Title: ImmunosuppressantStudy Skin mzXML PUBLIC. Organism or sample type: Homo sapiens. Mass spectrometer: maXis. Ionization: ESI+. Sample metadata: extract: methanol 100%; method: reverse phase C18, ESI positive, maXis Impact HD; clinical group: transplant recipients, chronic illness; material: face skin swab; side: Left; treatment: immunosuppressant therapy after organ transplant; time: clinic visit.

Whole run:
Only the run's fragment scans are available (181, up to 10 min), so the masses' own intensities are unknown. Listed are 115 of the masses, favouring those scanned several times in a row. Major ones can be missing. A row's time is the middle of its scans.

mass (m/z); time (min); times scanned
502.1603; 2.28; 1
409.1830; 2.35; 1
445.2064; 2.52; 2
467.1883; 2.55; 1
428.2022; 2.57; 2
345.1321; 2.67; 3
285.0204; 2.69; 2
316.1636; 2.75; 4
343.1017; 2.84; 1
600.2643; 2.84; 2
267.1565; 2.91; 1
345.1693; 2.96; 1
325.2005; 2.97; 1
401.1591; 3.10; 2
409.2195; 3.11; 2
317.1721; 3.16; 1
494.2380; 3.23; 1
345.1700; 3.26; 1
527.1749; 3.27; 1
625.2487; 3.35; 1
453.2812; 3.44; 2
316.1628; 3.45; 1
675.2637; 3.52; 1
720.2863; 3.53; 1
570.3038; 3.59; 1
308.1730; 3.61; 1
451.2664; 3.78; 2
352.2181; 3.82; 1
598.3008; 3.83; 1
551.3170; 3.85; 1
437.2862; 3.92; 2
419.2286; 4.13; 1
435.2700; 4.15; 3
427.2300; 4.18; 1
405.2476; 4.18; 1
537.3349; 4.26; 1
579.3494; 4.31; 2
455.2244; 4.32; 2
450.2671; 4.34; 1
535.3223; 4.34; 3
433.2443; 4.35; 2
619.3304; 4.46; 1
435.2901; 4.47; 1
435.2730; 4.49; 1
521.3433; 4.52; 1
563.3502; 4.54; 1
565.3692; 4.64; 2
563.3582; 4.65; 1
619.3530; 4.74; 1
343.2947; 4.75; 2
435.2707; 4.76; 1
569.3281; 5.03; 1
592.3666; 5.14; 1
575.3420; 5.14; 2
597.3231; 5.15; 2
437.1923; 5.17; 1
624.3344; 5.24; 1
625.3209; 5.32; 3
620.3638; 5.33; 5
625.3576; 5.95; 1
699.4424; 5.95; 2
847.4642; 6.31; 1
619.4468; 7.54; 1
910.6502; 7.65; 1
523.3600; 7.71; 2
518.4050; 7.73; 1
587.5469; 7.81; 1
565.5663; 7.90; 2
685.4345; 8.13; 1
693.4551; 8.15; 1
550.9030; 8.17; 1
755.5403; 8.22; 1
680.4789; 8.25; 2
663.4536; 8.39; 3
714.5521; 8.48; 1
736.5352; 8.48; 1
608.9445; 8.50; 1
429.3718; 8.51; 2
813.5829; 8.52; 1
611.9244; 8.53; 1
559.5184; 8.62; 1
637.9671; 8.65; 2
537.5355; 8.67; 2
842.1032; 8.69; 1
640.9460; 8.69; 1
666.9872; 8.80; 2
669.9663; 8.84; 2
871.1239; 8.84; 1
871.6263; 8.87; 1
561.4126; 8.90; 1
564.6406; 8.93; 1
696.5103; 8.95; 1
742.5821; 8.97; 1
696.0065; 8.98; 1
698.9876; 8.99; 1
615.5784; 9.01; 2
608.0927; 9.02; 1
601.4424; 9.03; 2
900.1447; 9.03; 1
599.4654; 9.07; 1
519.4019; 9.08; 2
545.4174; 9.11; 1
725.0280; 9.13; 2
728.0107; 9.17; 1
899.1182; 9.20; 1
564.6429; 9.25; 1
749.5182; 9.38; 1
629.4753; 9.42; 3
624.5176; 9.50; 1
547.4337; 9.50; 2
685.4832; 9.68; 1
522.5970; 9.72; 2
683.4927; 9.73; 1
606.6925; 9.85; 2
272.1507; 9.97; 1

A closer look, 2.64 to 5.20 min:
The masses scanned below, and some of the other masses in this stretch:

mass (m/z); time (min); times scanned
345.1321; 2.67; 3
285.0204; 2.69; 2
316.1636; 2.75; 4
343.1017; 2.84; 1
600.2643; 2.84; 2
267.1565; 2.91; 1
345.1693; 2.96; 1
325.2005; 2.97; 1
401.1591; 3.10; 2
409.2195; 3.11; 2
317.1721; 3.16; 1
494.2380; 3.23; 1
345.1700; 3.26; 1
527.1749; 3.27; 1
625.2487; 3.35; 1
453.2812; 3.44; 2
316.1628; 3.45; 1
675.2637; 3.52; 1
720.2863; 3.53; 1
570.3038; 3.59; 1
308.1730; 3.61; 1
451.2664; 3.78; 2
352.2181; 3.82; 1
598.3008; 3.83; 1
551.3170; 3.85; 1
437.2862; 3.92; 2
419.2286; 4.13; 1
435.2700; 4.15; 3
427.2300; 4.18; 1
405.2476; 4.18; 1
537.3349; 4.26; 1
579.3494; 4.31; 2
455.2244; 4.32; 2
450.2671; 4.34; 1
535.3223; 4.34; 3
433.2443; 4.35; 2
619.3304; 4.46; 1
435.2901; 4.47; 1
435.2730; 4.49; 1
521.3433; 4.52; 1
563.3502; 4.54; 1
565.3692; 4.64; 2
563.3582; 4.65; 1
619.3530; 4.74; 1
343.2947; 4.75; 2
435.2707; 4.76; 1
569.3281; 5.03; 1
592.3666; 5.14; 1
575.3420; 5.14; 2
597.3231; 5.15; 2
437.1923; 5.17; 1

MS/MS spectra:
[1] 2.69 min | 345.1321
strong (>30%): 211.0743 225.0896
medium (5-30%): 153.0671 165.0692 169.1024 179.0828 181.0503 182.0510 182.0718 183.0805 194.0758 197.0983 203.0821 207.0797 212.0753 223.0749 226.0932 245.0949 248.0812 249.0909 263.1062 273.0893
C19H21O6+; most likely C19H20O6 as [M+H]+. No structure assigned.
Fragment ions:
165.0692: C13H9+ loss of C6H12O6
181.0503: C9H9O4+ loss of C10H12O2
183.0805: C13H11O+ loss of C6H10O5
207.0797: C15H11O+ loss of C4H10O5
211.0743: C14H11O2+ loss of C5H10O4
223.0749: C15H11O2+ loss of C4H10O4
225.0896: C15H13O2+ loss of C4H8O4
245.0949: C18H13O+
249.0909: C17H13O2+
263.1062: C18H15O2+
Structure candidates for C19H20O6 [M+H]+, most likely first:
carpinontriol B, O=C1CCc2ccc(O)c(c2)-c2cc(ccc2O)CC(O)C(O)C1O: 14%
Carpinontriol A, O=C1CC(O)C(O)Cc2ccc(O)c(c2)-c2cc(ccc2O)CC1O: 11%
O=C1CC(O)Cc2ccc(O)c(c2)-c2cc(ccc2O)CC(O)C1O: 5%
none of these: 70%

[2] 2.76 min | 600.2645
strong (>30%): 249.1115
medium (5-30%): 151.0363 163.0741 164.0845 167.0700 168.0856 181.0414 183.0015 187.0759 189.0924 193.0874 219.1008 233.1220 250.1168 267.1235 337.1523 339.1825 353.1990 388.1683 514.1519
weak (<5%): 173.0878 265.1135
C28H42NO13+; most likely C28H38O13 as [M+NH4]+. No structure assigned.
Fragment ions:
167.0700: C9H11O3+
168.0856: C5H14NO5+
187.0759: C12H11O2+
219.1008: C13H15O3+
249.1115: C14H17O4+
267.1235: C14H19O5+

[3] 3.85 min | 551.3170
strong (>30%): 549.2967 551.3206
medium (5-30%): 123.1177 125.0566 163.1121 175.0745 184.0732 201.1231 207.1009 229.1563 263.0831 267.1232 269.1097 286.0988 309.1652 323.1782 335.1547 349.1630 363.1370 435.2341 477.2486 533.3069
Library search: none. Formula: undetermined. Losses from the precursor: H2O to 533.3069. Small ions: 163.1121 C11H15O+, 123.1177 C9H15+.

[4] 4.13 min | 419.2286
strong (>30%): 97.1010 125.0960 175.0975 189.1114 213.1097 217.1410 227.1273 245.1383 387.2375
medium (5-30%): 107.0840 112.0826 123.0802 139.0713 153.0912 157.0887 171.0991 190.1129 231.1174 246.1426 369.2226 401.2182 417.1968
Best ion formula, uncertain: C20H35O9+.
Fragment ions:
97.1010: C7H13+
123.0802: C8H11O+
125.0960: C8H13O+
153.0912: C9H13O2+
175.0975: C8H15O4+
189.1114: C9H17O4+
227.1273: C12H19O4+ loss of C8H16O5
245.1383: C12H21O5+ loss of C8H14O4
401.2182: C20H33O8+ loss of H2O

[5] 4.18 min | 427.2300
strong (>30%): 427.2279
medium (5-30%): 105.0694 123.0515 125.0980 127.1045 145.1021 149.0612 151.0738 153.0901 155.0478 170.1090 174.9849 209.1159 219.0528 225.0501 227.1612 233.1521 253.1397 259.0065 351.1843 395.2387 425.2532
The ion is C20H36NaO8+. Another ion of the same compound would help confirm this.

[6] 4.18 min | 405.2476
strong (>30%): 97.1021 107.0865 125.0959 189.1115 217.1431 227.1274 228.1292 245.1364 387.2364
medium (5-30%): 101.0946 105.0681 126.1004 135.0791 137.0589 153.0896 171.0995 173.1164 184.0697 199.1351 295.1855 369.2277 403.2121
Best ion formula, uncertain: C20H37O8+.
Fragment ions:
97.1021: C7H13+
107.0865: C8H11+
125.0959: C8H13O+
137.0589: C8H9O2+
173.1164: C9H17O3+
189.1115: C9H17O4+
217.1431: C11H21O4+ loss of C9H16O4
227.1274: C12H19O4+ loss of C8H18O4
369.2277: C20H33O6+ loss of 2 H2O
387.2364: C20H35O7+ loss of H2O

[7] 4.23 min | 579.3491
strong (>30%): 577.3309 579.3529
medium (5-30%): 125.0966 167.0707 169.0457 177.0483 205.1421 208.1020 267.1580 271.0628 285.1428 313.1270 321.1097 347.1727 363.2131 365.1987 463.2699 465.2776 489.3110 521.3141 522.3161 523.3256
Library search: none. Formula: undetermined. Small ions: 125.0966 C8H13O+.

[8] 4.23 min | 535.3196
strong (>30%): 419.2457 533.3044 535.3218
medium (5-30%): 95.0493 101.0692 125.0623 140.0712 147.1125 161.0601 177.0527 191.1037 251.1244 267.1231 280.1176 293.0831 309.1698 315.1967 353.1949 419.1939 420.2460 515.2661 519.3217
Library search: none. Formula: undetermined. Small ions: 147.1125 C6H15N2O2+, 140.0712 C7H10NO2+.

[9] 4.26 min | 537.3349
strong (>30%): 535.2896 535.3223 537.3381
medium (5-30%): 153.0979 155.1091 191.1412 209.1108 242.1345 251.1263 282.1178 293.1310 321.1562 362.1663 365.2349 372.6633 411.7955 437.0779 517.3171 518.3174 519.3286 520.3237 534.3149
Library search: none. Formula: undetermined.

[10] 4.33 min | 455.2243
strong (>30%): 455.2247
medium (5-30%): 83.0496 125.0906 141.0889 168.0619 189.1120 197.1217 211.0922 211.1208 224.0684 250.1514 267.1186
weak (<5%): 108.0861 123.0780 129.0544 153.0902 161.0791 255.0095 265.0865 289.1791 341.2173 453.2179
Best ion formula, uncertain: C21H36NaO9+. This scan alone may not settle the call.

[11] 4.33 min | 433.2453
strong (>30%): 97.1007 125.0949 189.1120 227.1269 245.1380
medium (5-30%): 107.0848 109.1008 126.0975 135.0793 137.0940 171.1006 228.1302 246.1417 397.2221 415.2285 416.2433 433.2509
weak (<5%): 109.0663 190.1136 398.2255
Best ion formula, uncertain: C21H37O9+.
Fragment ions:
97.1007: C7H13+
107.0848: C8H11+
109.1008: C8H13+
171.1006: C9H15O3+
189.1120: C9H17O4+
227.1269: C12H19O4+
245.1380: C12H21O5+ loss of C9H16O4
397.2221: C21H33O7+ loss of 2 H2O

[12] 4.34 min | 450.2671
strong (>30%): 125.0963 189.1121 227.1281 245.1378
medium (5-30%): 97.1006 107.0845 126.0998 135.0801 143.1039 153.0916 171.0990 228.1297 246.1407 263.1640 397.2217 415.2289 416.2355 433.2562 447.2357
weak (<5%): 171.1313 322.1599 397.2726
Best ion formula, uncertain: C21H40NO9+.
Fragment ions:
97.1006: C7H13+
125.0963: C8H13O+
135.0801: C9H11O+
153.0916: C9H13O2+
189.1121: C9H17O4+
227.1281: C12H19O4+
245.1378: C12H21O5+
397.2217: C21H33O7+ loss of 2 H2O + NH3

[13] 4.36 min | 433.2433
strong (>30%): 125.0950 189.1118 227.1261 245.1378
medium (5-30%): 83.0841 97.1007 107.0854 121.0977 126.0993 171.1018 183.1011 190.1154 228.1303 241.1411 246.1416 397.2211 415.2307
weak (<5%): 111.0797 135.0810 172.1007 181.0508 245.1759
Best ion formula, uncertain: C21H37O9+. This scan alone may not settle the call.
Fragment ions:
97.1007: C7H13+
107.0854: C8H11+
111.0797: C7H11O+
135.0810: C9H11O+
171.1018: C9H15O3+
183.1011: C10H15O3+
189.1118: C9H17O4+
245.1378: C12H21O5+ loss of C9H16O4
245.1759: C13H25O4+ loss of C8H12O5
397.2211: C21H33O7+ loss of 2 H2O
415.2307: C21H35O8+ loss of H2O

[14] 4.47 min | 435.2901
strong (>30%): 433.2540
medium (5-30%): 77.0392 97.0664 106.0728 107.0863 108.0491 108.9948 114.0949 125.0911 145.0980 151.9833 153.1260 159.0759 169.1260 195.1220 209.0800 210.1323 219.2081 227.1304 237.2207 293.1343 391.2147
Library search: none. Formula: undetermined. Small ions: 159.0759 C6H11N2O3+, 107.0863 C8H11+, 77.0392 C6H5+.

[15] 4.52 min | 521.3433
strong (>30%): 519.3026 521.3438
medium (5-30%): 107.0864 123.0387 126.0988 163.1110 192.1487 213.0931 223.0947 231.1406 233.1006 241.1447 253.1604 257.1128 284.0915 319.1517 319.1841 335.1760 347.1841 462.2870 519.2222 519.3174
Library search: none. Formula: undetermined. Small ions: 107.0864 C8H11+.

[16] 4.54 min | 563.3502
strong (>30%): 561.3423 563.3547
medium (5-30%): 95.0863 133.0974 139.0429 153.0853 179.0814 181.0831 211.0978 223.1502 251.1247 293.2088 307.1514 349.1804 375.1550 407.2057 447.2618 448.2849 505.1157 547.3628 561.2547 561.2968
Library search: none. Formula: undetermined. Small ions: 95.0863 C7H11+.

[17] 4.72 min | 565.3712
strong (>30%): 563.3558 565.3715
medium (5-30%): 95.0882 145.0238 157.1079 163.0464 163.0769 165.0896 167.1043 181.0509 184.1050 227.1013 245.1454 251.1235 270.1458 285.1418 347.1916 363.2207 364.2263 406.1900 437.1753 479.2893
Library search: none. Formula: undetermined. Small ions: 157.1079 C6H13N4O+.

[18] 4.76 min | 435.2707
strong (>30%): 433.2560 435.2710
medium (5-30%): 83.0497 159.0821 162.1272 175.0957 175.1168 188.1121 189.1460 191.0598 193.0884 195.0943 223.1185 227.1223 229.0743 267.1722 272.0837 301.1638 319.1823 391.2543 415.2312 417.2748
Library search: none. Formula: undetermined. Small ions: 162.1272 C11H16N+, 83.0497 C5H7O+.

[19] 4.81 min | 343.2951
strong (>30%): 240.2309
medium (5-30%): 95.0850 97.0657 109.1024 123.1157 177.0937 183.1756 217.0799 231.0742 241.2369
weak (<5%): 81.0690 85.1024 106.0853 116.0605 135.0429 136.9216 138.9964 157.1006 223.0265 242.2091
The ion is C19H39N2O3+. Class: Carboxylic acids and derivatives.
Fragment ions:
81.0690: C6H9+
95.0850: C7H11+
97.0657: C6H9O+
106.0853: C4H12NO2+
157.1006: C12H13+
183.1756: C12H23O+ loss of C7H16N2O2
240.2309: C15H30NO+ loss of C4H9NO2

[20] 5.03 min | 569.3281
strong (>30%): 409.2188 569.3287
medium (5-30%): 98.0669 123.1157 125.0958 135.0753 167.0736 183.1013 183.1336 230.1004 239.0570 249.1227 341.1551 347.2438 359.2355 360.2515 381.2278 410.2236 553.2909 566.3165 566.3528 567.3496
The ion is C28H50NaO10+. Another ion of the same compound would help confirm this.

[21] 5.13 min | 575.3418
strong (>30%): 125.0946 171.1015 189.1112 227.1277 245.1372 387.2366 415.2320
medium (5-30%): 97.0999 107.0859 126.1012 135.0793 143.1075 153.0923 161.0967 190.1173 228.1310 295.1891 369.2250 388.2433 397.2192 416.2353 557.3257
Best ion formula, uncertain: C29H51O11+.
Fragment ions:
107.0859: C8H11+
143.1075: C8H15O2+
161.0967: C11H13O+
171.1015: C9H15O3+
189.1112: C9H17O4+
227.1277: C12H19O4+
245.1372: C12H21O5+
295.1891: C17H27O4+
369.2250: C20H33O6+
387.2366: C20H35O7+ loss of C9H16O4
415.2320: C21H35O8+ loss of C8H16O3

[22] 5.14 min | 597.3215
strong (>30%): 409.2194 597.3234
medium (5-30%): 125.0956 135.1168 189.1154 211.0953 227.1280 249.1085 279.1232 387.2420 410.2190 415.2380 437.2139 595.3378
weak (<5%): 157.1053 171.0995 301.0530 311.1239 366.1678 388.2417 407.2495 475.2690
Best ion formula, uncertain: C29H50NaO11+.
Fragment ions:
125.0956: C8H13O+
135.1168: C10H15+
171.0995: C7H16NaO3+
227.1280: C12H19O4+
249.1085: C12H18NaO4+
279.1232: C15H19O5+
301.0530: C10H14NaO9+
409.2194: C20H34NaO7+ loss of C9H16O4
437.2139: C21H34NaO8+ loss of C8H16O3
597.3234: C29H50NaO11+ (precursor)

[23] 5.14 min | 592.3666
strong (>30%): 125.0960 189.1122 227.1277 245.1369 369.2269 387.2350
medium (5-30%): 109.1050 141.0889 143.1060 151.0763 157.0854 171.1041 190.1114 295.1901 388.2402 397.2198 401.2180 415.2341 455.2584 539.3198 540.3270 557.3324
C29H54NO11+; most likely C29H50O11 as [M+NH4]+. No structure assigned.
Fragment ions:
125.0960: C8H13O+
143.1060: C8H15O2+
151.0763: C9H11O2+
157.0854: C8H13O3+
171.1041: C12H13N+•
189.1122: C9H17O4+
227.1277: C12H19O4+
245.1369: C12H21O5+
295.1901: C17H27O4+
369.2269: C20H33O6+
401.2180: C20H33O8+ loss of C9H21NO3
415.2341: C21H35O8+ loss of C8H19NO3
539.3198: C29H47O9+ loss of 2 H2O + NH3
557.3324: C29H49O10+ loss of H2O + NH3

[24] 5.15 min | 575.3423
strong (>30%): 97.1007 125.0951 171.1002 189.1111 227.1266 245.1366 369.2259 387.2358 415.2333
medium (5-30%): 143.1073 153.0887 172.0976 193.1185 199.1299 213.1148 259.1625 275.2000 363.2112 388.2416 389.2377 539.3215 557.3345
Elutes with scan 23, and the two masses fit one molecule, C29H50O11, as [M+NH4]+ there and [M+H]+ here. That would make the ion C29H51O11+.
Fragment ions:
97.1007: C7H13+
125.0951: C8H13O+
143.1073: C8H15O2+
189.1111: C9H17O4+
227.1266: C12H19O4+
275.2000: C18H27O2+
369.2259: C20H33O6+
387.2358: C20H35O7+ loss of C9H16O4
415.2333: C21H35O8+ loss of C8H16O3
539.3215: C29H47O9+ loss of 2 H2O
557.3345: C29H49O10+ loss of H2O

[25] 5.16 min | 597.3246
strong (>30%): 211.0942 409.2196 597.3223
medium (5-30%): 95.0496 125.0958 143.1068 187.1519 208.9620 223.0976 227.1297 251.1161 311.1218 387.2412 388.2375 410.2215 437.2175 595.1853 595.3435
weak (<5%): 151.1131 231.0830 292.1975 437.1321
Appears at about the same time as scan 23, and the two masses fit one molecule, C29H50O11, as [M+NH4]+ there and [M+Na]+ here. The ion is then C29H50NaO11+.
Fragment ions:
95.0496: C6H7O+
125.0958: C8H13O+
143.1068: C8H15O2+
211.0942: C9H16NaO4+
223.0976: C12H15O4+
231.0830: C8H16NaO6+
437.2175: C21H34NaO8+ loss of C8H16O3
597.3223: C29H50NaO11+ (precursor)

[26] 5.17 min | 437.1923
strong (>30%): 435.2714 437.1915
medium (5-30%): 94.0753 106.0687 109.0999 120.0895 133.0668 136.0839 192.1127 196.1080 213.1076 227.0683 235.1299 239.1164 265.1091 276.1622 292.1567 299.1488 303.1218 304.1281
Best ion formula, uncertain: C24H30NaO6+. This scan alone may not settle the call.

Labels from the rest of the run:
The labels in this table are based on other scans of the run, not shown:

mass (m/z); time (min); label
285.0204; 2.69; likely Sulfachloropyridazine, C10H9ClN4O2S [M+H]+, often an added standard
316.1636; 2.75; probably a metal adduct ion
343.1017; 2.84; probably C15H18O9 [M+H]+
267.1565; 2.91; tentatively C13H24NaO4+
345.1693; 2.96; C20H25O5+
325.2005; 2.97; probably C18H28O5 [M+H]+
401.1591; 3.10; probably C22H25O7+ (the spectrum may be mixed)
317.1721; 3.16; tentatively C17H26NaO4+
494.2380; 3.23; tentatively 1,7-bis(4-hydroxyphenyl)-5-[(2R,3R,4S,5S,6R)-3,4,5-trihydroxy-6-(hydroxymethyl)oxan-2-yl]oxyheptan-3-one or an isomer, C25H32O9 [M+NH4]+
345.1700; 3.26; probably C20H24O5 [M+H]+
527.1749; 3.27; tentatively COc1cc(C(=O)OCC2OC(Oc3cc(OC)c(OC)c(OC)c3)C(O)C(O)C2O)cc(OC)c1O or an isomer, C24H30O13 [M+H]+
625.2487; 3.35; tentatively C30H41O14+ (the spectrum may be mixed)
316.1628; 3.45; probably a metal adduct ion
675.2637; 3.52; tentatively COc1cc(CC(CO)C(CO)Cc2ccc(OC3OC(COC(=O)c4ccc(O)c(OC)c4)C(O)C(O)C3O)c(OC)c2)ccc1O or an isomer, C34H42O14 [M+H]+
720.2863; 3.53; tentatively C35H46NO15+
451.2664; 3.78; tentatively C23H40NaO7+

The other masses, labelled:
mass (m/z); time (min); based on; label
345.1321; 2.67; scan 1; probably C19H20O6 [M+H]+
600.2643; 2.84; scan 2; probably C28H38O13 [M+NH4]+
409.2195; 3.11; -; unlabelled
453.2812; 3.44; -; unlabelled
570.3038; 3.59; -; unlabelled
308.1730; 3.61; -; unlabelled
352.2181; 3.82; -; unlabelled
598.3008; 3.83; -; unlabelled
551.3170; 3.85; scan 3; unlabelled
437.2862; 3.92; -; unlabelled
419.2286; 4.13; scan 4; tentatively C20H35O9+
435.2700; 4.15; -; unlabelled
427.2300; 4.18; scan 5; probably C20H36NaO8+
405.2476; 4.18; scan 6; tentatively C20H37O8+
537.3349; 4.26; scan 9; unlabelled
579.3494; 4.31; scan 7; unlabelled
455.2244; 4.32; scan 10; tentatively C21H36NaO9+
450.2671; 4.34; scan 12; tentatively C21H40NO9+
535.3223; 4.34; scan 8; unlabelled
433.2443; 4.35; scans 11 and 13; tentatively C21H37O9+
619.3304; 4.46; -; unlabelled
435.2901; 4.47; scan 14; unlabelled
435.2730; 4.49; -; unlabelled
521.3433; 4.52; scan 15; unlabelled
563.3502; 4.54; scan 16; unlabelled
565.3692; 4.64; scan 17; unlabelled
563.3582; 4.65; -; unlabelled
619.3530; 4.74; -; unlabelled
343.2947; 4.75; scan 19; C19H39N2O3+
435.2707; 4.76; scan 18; unlabelled
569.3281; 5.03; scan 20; probably C28H50NaO10+
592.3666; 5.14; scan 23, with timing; probably [M+NH4]+ of the molecule that gives 575.3420 (C29H50O11)
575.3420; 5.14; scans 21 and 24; probably C29H50O11 [M+H]+
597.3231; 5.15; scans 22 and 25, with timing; probably [M+Na]+ of the molecule that gives 575.3420 (C29H50O11)
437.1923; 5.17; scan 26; tentatively C24H30NaO6+

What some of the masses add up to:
- At 5.14 min, 3 masses probably come from one molecule, C29H50O11: 575.3420 [M+H]+, 597.3231 [M+Na]+ and 592.3666 [M+NH4]+.